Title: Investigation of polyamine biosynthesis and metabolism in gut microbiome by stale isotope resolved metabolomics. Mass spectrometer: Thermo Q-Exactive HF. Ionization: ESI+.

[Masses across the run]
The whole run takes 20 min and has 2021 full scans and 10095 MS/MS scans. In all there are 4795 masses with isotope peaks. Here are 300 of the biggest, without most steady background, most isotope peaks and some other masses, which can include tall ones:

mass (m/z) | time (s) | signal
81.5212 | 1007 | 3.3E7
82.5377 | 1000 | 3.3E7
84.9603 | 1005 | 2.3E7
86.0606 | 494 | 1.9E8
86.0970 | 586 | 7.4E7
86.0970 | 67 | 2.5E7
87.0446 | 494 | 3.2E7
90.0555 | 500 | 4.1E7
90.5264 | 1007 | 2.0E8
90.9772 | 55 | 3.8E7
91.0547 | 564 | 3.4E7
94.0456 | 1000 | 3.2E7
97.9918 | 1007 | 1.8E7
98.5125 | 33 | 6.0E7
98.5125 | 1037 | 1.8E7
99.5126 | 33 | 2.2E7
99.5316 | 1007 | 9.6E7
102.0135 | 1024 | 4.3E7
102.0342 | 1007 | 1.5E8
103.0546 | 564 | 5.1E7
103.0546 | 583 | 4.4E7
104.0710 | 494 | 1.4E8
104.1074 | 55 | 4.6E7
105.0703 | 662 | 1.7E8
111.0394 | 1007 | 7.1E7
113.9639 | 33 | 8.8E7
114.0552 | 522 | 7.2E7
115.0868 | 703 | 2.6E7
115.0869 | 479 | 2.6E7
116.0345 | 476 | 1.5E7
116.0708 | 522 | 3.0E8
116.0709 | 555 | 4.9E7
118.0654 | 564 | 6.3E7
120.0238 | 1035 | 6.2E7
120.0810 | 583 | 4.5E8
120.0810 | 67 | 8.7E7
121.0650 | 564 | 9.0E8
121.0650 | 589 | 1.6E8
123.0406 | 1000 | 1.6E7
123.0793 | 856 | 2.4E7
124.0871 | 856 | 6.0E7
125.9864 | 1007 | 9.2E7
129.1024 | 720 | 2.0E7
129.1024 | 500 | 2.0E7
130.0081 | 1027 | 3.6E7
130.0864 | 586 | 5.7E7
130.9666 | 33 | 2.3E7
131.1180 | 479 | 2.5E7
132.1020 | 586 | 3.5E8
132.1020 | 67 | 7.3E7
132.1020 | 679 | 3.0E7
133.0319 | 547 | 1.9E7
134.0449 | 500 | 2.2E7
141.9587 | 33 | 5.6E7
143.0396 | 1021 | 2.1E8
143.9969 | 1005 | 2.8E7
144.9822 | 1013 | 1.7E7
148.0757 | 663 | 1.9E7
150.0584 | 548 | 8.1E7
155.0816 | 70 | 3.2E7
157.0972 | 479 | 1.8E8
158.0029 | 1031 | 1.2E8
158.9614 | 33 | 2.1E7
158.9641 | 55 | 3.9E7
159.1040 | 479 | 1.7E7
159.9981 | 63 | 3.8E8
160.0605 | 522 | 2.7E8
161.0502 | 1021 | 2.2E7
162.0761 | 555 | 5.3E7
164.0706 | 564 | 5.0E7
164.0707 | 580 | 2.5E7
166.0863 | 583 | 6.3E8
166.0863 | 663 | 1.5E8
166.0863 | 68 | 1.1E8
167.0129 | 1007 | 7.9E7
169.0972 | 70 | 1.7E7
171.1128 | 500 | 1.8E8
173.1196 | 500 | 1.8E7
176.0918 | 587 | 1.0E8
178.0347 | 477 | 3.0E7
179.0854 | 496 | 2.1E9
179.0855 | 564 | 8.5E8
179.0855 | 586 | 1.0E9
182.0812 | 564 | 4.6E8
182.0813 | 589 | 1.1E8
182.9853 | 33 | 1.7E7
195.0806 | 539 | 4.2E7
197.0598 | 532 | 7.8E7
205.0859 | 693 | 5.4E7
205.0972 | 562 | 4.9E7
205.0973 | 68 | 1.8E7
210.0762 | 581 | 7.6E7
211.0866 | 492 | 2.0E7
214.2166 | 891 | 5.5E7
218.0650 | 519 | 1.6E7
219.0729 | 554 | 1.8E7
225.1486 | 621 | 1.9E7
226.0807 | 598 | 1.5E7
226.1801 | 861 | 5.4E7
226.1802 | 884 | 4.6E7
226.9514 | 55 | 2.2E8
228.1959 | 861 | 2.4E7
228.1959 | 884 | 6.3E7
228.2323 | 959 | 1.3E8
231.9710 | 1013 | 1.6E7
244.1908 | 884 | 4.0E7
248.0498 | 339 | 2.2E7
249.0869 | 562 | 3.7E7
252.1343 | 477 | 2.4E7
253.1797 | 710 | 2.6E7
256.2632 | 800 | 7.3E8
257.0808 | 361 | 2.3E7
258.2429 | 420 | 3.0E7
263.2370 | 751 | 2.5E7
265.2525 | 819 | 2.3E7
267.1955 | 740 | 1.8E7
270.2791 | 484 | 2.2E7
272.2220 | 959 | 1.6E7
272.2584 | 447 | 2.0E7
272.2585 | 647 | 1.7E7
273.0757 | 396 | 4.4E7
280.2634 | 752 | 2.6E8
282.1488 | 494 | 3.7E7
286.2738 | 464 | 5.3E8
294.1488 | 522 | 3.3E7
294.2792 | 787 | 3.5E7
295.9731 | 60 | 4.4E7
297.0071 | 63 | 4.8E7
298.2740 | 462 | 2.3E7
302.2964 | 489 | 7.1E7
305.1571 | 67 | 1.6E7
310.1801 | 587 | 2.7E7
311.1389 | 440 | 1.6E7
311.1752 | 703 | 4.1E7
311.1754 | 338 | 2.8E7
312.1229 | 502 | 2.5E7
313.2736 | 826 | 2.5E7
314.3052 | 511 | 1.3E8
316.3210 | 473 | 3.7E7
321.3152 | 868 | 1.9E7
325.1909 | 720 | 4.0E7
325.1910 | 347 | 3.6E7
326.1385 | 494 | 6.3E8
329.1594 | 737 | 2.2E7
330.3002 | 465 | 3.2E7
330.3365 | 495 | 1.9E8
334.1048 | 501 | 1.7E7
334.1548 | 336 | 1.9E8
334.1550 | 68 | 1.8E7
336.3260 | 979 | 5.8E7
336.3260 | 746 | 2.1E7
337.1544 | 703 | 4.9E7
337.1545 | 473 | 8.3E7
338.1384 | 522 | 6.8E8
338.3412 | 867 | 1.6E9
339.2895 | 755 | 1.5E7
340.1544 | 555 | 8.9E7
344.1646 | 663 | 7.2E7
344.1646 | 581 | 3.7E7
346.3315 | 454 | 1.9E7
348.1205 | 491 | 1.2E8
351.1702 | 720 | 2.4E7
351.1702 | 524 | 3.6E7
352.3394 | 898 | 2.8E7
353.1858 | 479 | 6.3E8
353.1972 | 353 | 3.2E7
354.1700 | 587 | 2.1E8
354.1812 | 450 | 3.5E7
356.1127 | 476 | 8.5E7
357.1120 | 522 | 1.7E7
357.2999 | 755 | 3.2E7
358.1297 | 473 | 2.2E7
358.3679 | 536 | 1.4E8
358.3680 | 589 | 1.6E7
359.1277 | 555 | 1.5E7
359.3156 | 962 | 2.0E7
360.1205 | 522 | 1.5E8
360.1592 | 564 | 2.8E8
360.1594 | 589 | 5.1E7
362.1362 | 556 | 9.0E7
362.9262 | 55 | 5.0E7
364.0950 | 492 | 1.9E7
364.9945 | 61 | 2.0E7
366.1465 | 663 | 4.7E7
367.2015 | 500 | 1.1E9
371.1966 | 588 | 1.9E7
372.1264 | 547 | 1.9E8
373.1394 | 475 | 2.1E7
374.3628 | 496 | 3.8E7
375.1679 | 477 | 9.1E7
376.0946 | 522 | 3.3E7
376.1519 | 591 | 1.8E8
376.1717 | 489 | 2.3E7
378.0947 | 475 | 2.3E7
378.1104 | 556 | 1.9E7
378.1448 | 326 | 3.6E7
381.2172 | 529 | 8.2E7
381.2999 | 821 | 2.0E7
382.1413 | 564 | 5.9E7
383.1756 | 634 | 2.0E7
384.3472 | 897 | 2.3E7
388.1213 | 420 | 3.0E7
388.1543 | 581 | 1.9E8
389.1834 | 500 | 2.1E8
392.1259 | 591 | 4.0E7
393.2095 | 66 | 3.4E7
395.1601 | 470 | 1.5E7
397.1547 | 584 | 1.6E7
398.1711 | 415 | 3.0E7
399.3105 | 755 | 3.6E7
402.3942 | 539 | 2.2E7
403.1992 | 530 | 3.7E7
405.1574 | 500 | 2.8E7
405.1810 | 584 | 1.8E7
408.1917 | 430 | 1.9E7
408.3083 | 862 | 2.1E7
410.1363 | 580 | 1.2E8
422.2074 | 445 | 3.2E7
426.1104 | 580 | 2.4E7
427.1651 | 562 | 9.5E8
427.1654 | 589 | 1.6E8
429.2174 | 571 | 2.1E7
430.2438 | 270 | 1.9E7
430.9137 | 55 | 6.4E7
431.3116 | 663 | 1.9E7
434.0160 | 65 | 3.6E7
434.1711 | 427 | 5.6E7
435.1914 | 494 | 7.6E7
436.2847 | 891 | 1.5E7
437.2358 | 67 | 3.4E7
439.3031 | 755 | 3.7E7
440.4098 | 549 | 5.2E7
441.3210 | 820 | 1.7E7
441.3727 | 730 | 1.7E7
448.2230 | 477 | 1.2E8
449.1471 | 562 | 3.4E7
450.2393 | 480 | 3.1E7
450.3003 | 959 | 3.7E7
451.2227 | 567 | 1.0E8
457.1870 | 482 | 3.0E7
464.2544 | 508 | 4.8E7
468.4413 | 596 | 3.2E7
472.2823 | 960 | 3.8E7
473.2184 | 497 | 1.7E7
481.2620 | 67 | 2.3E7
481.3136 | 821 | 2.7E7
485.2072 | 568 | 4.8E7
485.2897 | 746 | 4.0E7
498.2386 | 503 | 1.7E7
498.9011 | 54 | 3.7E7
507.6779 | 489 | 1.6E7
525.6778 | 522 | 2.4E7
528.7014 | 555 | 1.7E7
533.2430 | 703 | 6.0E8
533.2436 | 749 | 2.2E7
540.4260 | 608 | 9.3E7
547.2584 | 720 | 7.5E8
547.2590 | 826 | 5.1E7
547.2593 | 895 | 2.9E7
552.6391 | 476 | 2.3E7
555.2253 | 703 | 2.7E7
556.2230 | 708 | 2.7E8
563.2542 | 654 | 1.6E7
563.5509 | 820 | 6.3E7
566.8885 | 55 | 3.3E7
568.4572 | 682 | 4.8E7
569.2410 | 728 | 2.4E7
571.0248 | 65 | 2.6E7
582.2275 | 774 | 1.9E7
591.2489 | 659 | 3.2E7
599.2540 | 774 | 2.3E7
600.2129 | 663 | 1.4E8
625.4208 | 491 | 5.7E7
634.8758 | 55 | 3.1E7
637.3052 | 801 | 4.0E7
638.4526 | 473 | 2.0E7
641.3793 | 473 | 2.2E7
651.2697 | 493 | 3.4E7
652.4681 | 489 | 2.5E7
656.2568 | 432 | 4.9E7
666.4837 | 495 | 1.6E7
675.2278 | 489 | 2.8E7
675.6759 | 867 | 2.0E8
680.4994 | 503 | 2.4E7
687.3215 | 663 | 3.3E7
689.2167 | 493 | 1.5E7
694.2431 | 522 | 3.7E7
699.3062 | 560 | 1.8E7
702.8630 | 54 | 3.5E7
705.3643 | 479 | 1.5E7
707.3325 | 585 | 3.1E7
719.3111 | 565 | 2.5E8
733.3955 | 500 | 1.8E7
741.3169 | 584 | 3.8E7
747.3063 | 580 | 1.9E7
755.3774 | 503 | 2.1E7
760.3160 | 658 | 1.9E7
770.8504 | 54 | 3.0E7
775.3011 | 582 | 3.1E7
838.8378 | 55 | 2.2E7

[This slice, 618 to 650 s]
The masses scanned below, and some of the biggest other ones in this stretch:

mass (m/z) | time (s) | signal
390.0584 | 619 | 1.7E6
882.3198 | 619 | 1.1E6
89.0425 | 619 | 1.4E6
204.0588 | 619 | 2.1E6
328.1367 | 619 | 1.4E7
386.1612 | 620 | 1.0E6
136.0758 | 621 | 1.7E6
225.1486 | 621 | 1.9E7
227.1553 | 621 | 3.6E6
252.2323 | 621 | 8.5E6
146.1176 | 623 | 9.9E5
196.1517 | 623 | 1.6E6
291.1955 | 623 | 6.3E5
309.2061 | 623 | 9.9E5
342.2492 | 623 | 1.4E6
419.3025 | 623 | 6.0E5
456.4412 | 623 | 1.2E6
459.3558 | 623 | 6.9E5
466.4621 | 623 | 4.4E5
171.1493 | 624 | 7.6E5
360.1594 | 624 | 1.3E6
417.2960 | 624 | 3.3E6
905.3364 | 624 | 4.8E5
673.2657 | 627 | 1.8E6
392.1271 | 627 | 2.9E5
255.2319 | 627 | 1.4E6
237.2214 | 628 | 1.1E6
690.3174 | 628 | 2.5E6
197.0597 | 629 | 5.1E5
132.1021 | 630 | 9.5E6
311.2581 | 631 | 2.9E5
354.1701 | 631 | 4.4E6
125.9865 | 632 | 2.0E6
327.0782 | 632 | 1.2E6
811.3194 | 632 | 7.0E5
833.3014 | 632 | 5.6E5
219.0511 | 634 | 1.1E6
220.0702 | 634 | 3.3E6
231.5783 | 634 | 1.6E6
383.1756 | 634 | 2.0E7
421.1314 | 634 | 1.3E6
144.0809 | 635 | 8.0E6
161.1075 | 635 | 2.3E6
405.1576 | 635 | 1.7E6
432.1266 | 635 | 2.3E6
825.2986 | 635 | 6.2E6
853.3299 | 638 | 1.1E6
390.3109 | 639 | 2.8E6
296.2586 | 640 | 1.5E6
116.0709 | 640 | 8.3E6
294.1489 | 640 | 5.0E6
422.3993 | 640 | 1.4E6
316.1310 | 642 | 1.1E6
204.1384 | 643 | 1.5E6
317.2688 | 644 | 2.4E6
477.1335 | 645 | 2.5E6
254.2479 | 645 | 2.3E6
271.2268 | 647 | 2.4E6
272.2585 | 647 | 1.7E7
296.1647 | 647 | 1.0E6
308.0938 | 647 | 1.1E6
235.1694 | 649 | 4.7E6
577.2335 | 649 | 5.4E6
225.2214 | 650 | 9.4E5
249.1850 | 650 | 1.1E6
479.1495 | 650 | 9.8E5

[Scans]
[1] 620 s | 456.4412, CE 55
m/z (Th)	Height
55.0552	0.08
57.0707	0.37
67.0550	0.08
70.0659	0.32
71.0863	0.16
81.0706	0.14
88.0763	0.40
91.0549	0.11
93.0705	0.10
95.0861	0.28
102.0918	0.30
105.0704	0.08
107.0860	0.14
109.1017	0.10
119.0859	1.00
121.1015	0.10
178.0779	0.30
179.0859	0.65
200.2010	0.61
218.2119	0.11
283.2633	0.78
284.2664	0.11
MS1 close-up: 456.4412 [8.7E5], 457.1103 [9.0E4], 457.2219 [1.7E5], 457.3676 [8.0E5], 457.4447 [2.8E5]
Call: Composition C28H58NO3+; not identified further.
Annotated peaks:
- 55.0552 C4H7+
- 57.0707 C4H9+
- 67.0550 C5H7+
- 71.0863 C5H11+
- 81.0706 C6H9+
- 91.0549 C7H7+
- 93.0705 C7H9+
- 95.0861 C7H11+
- 105.0704 C8H9+
- 107.0860 C8H11+
- 109.1017 C8H13+
- 119.0859 C9H11+
- 121.1015 C9H13+
- 200.2010 C12H26NO+
- 218.2119 C12H28NO2+

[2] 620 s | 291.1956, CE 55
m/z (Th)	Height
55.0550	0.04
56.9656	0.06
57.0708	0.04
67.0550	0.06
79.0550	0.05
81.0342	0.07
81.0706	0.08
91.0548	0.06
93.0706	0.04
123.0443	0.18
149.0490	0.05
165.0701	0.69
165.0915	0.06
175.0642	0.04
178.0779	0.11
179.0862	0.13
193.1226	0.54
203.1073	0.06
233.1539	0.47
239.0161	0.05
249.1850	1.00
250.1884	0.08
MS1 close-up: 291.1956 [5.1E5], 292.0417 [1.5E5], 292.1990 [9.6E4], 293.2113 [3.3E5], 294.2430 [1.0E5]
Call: Likely formula C18H26O3 ([M+H]+, ion C18H27O3+).

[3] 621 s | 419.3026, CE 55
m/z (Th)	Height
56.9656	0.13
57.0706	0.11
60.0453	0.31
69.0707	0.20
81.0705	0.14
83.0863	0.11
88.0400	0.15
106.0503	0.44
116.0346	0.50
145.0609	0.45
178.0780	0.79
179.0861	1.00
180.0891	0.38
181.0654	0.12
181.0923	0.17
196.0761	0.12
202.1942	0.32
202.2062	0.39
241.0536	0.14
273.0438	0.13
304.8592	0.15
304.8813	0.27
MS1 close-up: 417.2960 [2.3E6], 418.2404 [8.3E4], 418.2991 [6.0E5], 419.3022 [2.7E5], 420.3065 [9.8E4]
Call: Low-mass fragments fit 116.0346 C4H6NO3+, 106.0503 C3H8NO3+, 88.0400 C3H6NO2+, 83.0863 C6H11+, 81.0705 C6H9+, 69.0707 C5H9+, 57.0706 C4H9+.

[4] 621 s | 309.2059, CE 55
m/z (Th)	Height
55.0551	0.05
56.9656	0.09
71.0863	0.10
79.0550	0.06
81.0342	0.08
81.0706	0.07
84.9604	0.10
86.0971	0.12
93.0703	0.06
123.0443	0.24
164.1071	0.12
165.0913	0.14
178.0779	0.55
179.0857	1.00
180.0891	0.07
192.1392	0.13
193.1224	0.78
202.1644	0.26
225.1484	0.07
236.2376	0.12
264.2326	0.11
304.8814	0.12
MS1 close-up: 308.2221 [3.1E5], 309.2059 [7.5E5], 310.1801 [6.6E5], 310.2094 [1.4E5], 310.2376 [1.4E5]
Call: Low-mass fragments fit 123.0443 C7H7O2+, 93.0703 C7H9+, 86.0971 C5H12N+, 81.0706 C6H9+, 81.0342 C5H5O+, 79.0550 C6H7+, 71.0863 C5H11+.

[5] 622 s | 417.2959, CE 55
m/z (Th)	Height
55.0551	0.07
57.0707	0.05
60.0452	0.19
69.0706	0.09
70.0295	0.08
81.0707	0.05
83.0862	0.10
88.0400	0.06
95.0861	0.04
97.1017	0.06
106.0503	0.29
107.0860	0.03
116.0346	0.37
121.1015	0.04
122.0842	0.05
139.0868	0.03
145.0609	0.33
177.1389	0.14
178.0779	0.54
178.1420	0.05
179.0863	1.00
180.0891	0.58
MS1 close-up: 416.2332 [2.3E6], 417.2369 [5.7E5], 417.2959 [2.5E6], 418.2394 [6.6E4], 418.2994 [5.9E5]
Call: Low-mass fragments fit 116.0346 C4H6NO3+, 106.0503 C3H8NO3+, 97.1017 C7H13+, 88.0400 C3H6NO2+, 83.0862 C6H11+, 70.0295 C3H4NO+, 69.0706 C5H9+.

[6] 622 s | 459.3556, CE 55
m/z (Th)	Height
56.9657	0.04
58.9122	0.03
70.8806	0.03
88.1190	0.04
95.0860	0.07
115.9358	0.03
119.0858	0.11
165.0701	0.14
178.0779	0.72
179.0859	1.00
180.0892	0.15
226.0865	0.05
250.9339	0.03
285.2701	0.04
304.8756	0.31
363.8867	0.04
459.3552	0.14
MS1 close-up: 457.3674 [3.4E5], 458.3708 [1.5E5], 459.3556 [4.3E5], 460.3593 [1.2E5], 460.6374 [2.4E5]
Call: Low-mass fragments fit 119.0858 C9H11+, 95.0860 C7H11+.

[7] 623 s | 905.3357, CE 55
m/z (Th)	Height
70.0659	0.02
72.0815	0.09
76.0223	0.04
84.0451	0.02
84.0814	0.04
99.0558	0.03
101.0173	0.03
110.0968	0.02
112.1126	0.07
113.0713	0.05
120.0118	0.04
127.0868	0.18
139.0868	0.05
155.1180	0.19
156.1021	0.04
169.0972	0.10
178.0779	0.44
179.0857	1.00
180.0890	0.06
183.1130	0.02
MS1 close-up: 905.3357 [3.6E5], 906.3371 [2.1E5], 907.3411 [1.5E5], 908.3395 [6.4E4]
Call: Low-mass fragments fit 139.0868 C7H11N2O+, 127.0868 C6H11N2O+, 113.0713 C5H9N2O+, 112.1126 C7H14N+, 72.0815 C4H10N+.

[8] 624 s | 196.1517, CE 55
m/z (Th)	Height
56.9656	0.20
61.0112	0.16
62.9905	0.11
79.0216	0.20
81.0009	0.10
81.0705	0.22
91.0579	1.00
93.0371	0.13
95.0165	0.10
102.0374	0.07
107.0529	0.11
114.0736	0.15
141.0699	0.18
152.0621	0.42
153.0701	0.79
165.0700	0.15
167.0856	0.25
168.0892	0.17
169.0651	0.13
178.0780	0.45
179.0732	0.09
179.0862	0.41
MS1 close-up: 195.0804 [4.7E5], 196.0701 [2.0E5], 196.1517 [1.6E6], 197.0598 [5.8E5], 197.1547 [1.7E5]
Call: Unknown.

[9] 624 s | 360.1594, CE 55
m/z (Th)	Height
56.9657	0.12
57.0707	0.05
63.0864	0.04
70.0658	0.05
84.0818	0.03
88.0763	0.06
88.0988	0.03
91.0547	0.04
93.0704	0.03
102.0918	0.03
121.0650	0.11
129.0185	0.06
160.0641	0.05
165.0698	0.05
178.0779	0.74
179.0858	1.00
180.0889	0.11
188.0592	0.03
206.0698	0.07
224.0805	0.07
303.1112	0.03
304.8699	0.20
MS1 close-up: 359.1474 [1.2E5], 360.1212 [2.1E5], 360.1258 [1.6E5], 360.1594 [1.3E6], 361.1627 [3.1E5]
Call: Composition C23H22NO3+; not identified further. Class: Fluorenes.
Annotated peaks:
- 57.0707 C4H9+
- 70.0658 C4H8N+
- 88.0763 C4H10NO+
- 121.0650 C8H9O+
- 165.0698 C13H9+
- 178.0779 C14H10+•
- 179.0858 C14H11+

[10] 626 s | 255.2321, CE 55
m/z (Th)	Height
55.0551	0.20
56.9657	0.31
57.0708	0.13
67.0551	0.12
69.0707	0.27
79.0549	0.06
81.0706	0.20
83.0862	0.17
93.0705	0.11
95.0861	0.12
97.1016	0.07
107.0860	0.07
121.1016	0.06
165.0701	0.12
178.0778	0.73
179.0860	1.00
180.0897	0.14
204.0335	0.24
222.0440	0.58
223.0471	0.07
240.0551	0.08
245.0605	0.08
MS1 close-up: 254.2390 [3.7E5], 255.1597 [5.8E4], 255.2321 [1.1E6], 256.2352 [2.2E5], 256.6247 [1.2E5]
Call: Composition C16H31O2+; not identified further. Some main peaks are unassigned, so the spectrum may be mixed.

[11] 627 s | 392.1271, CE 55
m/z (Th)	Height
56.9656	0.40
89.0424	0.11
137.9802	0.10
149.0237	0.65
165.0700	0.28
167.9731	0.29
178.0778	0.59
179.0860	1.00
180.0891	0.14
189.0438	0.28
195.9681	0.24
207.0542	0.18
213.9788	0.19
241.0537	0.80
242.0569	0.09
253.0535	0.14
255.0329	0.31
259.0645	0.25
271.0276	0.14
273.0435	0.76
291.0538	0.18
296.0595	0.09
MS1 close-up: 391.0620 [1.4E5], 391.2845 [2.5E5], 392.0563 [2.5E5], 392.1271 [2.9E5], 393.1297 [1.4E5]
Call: Ion formula probably C21H23KNO4+. Some main peaks are unassigned, so the spectrum may be mixed. The spectrum may be mixed.

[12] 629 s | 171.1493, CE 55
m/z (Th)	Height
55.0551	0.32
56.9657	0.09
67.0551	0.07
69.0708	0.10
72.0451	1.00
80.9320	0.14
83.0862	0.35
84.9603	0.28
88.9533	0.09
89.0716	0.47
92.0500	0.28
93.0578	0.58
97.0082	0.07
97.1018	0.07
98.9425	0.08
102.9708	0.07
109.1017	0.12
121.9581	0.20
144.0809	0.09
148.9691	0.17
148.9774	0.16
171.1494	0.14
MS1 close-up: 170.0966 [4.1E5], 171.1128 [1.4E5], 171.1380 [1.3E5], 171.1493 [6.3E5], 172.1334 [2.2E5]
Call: Likely formula C9H18N2O ([M+H]+, ion C9H19N2O+).
Structure candidates for C9H18N2O [M+H]+, most likely first:
- 0.14 3-Cyclohexyl-1,1-dimethylurea, CN(C)C(=O)NC1CCCCC1
- 0.86 something else
Annotated peaks:
- 55.0551 C4H7+
- 67.0551 C5H7+
- 69.0708 C5H9+
- 72.0451 C3H6NO+ (loss of C6H13N)
- 83.0862 C6H11+ (loss of C3H8N2O)
- 89.0716 C3H9N2O+ (loss of C6H10)
- 92.0500 C6H6N+
- 93.0578 C6H7N+•
- 97.1018 C7H13+ (loss of C2H6N2O)
- 109.1017 C8H13+ (loss of CH6N2O)
- 171.1494 C9H19N2O+ precursor

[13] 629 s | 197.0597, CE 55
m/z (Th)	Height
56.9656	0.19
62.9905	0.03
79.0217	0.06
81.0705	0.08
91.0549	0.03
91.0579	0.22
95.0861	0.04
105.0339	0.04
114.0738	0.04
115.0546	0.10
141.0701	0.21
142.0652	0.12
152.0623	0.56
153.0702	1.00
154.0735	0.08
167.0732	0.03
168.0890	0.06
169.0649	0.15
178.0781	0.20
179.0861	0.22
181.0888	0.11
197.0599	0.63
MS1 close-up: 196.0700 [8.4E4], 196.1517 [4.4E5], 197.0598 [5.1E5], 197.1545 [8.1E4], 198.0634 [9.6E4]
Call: [M+H]+ of C13H8O2; best candidate, uncertain: 6H-benzo[c]chromen-6-one, O=c1oc2ccccc2c2ccccc12.
Structure candidates for C13H8O2 [M+H]+, most likely first:
- 0.52 6H-benzo[c]chromen-6-one, O=c1oc2ccccc2c2ccccc12
- 0.48 something else
Annotated peaks:
- 115.0546 C9H7+ (loss of C4H2O2)
- 141.0701 C11H9+ (loss of C2O2)
- 152.0623 C12H8+•
- 153.0702 C12H9+ (loss of CO2)
- 169.0649 C12H9O+ (loss of CO)
- 197.0599 C13H9O2+ precursor

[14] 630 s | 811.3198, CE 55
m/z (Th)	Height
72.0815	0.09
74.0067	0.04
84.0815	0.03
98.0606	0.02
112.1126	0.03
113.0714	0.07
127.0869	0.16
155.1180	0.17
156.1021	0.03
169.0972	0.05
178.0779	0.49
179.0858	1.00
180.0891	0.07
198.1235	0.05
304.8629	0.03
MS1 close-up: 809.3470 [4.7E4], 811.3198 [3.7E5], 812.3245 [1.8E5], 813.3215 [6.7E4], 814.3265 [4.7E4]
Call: Low-mass fragments fit 127.0869 C6H11N2O+, 113.0714 C5H9N2O+, 72.0815 C4H10N+.

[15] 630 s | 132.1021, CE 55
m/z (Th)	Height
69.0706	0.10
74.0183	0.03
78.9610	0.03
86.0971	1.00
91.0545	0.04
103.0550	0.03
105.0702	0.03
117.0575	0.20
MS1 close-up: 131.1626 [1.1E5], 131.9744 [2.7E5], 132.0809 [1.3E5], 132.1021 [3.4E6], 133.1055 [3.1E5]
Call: Likely formula C6H13NO2 ([M+H]+, ion C6H14NO2+). Class: Carboxylic acids and derivatives. This scan alone may not settle the call.
Structure candidates for C6H13NO2 [M+H]+, most likely first:
- 0.13 Leucine, CC(C)CC(N)C(=O)O
- 0.04 Isoleucine, CCC(C)C(N)C(=O)O
- 0.03 Norleucine, CCCCC(N)C(=O)O
- 0.80 something else
Annotated peaks:
- 69.0706 C5H9+ (loss of CH5NO2)
- 86.0971 C5H12N+ (loss of CH2O2)

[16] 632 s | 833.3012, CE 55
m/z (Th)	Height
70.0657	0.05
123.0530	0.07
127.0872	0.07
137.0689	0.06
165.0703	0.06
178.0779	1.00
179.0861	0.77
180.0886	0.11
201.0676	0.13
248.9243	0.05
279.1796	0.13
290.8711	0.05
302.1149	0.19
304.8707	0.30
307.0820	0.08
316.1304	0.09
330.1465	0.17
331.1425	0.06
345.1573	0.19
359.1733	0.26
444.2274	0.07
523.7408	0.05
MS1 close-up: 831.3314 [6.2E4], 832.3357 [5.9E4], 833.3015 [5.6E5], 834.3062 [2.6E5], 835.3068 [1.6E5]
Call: Low-mass fragments fit 127.0872 C6H11N2O+, 70.0657 C4H8N+.

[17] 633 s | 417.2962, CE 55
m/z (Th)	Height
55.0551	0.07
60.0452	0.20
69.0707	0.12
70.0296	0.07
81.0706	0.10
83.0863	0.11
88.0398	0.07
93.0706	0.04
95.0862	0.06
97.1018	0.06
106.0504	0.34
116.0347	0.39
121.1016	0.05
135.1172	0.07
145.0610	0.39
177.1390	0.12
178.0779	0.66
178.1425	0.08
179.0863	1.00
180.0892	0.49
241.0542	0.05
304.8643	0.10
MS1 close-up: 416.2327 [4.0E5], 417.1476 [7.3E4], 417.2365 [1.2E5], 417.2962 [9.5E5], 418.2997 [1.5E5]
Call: Low-mass fragments fit 145.0610 C5H9N2O3+, 135.1172 C10H15+, 116.0347 C4H6NO3+, 106.0504 C3H8NO3+, 97.1018 C7H13+, 95.0862 C7H11+, 88.0398 C3H6NO2+, 83.0863 C6H11+, 81.0706 C6H9+.

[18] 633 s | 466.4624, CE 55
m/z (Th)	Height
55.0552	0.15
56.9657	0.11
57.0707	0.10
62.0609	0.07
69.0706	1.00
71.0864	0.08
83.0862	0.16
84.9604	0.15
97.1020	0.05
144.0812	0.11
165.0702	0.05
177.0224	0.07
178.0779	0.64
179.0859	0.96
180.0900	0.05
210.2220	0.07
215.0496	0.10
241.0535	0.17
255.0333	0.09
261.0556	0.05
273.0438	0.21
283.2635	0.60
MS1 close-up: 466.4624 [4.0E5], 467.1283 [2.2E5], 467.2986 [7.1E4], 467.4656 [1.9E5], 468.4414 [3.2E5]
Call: Low-mass fragments fit 144.0812 C10H10N+, 97.1020 C7H13+, 83.0862 C6H11+, 69.0706 C5H9+.

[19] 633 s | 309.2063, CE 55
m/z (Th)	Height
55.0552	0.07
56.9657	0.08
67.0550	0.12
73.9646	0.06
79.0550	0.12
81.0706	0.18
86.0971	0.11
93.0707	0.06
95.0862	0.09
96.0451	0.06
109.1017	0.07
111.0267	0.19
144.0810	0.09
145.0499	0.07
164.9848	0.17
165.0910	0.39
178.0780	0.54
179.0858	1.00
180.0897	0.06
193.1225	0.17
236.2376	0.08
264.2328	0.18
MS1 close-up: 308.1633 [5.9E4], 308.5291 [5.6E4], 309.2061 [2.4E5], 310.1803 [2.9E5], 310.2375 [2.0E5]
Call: Low-mass fragments fit 145.0499 C6H9O4+, 144.0810 C10H10N+, 109.1017 C8H13+, 96.0451 C5H6NO+, 95.0862 C7H11+, 93.0707 C7H9+, 86.0971 C5H12N+, 81.0706 C6H9+, 79.0550 C6H7+, 67.0550 C5H7+.

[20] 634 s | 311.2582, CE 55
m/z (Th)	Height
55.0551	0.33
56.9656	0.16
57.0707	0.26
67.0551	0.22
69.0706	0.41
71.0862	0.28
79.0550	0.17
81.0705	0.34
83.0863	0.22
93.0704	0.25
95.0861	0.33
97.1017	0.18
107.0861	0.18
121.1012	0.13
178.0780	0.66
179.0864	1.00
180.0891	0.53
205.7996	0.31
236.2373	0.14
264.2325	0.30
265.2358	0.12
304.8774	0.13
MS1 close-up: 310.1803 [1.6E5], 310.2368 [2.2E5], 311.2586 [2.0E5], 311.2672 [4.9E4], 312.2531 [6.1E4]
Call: Composition C19H35O3+; not identified further. Some main peaks are unassigned, so the spectrum may be mixed.

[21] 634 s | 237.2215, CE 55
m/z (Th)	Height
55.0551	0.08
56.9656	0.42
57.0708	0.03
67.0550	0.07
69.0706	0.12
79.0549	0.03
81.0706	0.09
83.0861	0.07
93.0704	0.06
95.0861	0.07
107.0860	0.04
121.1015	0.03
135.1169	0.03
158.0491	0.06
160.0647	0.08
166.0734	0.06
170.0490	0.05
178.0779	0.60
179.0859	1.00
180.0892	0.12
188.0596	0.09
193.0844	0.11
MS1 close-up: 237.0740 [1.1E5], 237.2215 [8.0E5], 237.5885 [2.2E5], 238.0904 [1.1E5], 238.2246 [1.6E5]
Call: Ion formula probably C16H29O+. This ion alone may not settle the call. Some main peaks are unassigned, so the spectrum may be mixed.

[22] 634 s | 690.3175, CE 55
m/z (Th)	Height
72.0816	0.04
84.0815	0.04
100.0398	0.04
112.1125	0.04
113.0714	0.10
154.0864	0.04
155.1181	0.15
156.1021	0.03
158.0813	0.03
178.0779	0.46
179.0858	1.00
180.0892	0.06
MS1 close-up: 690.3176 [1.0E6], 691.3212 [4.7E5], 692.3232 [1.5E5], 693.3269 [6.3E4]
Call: Ion formula probably C41H44N3O7+.
Annotated peaks:
- 72.0816 C4H10N+
- 100.0398 C4H6NO2+
- 113.0714 C5H9N2O+
- 154.0864 C8H12NO2+
- 155.1181 C8H15N2O+
- 178.0779 C14H10+•
- 179.0858 C14H11+

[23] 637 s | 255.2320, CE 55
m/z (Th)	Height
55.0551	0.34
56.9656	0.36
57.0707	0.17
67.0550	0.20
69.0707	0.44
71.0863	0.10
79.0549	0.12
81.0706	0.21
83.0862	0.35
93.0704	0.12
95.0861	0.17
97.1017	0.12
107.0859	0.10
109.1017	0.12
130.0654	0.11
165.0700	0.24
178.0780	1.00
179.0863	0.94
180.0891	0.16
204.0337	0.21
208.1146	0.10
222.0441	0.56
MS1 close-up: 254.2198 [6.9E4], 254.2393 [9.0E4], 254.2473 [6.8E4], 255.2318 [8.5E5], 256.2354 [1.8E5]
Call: Composition C16H31O2+; not identified further. Some main peaks are unassigned, so the spectrum may be mixed.

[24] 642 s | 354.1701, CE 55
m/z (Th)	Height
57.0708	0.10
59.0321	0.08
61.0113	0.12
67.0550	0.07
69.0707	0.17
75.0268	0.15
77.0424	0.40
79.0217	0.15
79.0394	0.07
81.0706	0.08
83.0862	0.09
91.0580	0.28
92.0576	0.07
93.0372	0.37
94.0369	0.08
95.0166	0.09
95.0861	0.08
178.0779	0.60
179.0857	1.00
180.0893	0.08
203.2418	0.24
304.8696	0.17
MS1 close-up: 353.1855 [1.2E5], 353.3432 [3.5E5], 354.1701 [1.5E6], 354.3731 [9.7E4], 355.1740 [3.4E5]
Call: Composition C21H24NO4+; not identified further.
Annotated peaks:
- 57.0708 C4H9+
- 67.0550 C5H7+
- 69.0707 C5H9+
- 79.0394 C2H7O3+
- 81.0706 C6H9+
- 83.0862 C6H11+
- 95.0861 C7H11+
- 178.0779 C14H10+•
- 179.0857 C14H11+

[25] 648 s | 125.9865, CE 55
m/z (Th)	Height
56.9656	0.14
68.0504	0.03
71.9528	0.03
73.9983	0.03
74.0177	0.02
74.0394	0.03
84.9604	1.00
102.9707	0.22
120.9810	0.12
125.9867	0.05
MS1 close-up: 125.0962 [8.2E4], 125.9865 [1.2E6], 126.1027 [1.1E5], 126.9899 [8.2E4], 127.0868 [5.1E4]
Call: Probably not a sample metabolite as such: calcium adduct ion, CaC3H4NO2+.

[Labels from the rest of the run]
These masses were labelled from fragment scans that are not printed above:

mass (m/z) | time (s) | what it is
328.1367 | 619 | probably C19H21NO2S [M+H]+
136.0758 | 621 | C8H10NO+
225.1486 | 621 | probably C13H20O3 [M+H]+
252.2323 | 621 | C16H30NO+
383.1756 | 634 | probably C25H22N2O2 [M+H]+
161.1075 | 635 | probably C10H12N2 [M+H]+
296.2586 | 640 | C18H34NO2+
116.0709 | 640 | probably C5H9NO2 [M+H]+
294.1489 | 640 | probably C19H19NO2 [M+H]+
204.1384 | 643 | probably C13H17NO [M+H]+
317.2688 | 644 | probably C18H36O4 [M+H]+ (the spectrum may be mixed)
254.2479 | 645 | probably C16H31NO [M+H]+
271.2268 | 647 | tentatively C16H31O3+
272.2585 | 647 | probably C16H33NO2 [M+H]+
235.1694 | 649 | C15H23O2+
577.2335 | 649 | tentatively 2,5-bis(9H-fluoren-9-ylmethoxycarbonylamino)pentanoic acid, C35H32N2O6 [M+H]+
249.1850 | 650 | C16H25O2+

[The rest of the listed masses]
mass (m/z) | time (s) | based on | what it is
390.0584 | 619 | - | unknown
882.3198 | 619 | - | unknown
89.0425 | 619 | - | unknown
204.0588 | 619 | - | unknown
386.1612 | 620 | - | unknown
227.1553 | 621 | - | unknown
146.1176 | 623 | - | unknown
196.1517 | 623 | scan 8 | unknown
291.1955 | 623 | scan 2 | probably C18H26O3 [M+H]+
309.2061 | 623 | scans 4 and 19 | unknown
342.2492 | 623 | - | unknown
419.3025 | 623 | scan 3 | unknown
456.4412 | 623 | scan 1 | C28H58NO3+
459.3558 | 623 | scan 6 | unknown
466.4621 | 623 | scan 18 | unknown
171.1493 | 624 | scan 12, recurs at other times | probably C9H18N2O [M+H]+ (perhaps background, or a peak's tail)
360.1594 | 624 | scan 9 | C23H22NO3+
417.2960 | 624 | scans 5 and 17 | unknown
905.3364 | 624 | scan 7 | unknown
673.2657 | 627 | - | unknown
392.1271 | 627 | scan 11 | tentatively C21H23KNO4+ (the spectrum may be mixed)
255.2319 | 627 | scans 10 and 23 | probably C16H31O2+ (the spectrum may be mixed)
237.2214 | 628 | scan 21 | tentatively C16H29O+ (the spectrum may be mixed)
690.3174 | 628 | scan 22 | tentatively C41H44N3O7+
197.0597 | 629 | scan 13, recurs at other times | tentatively 6H-benzo[c]chromen-6-one, C13H8O2 [M+H]+ (perhaps background, or a peak's tail)
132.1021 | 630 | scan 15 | probably C6H13NO2 [M+H]+
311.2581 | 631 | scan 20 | probably C19H35O3+ (the spectrum may be mixed)
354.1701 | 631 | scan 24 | C21H24NO4+
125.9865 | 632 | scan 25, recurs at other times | probably a calcium adduct ion (perhaps background, or a peak's tail)
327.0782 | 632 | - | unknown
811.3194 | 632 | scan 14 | unknown
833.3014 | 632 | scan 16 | unknown
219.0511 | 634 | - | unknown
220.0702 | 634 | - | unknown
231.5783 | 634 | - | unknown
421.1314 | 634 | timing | probably [M+K]+ of the molecule that gives 383.1756 (C25H22N2O2)
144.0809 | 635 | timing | probably [M+H-NH3]+ of the molecule that gives 161.1075 (C10H12N2)
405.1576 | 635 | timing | probably [M+Na]+ of the molecule that gives 383.1756 (C25H22N2O2)
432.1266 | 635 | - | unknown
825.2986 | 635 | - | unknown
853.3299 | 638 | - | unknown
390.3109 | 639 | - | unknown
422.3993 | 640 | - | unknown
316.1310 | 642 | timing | probably [M+Na]+ of the molecule that gives 294.1489 (C19H19NO2)
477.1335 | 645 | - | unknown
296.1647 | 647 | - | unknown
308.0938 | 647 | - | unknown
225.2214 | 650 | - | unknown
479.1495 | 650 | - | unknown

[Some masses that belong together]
- At 634 s, 3 masses probably come from one molecule, C25H22N2O2: 383.1756 [M+H]+, 405.1576 [M+Na]+ and 421.1314 [M+K]+.
- At 635 s, 2 masses probably come from one molecule, C10H12N2: 161.1075 [M+H]+ and 144.0809 [M+H-NH3]+.
- At 640 s, 2 masses probably come from one molecule, C19H19NO2: 294.1489 [M+H]+ and 316.1310 [M+Na]+.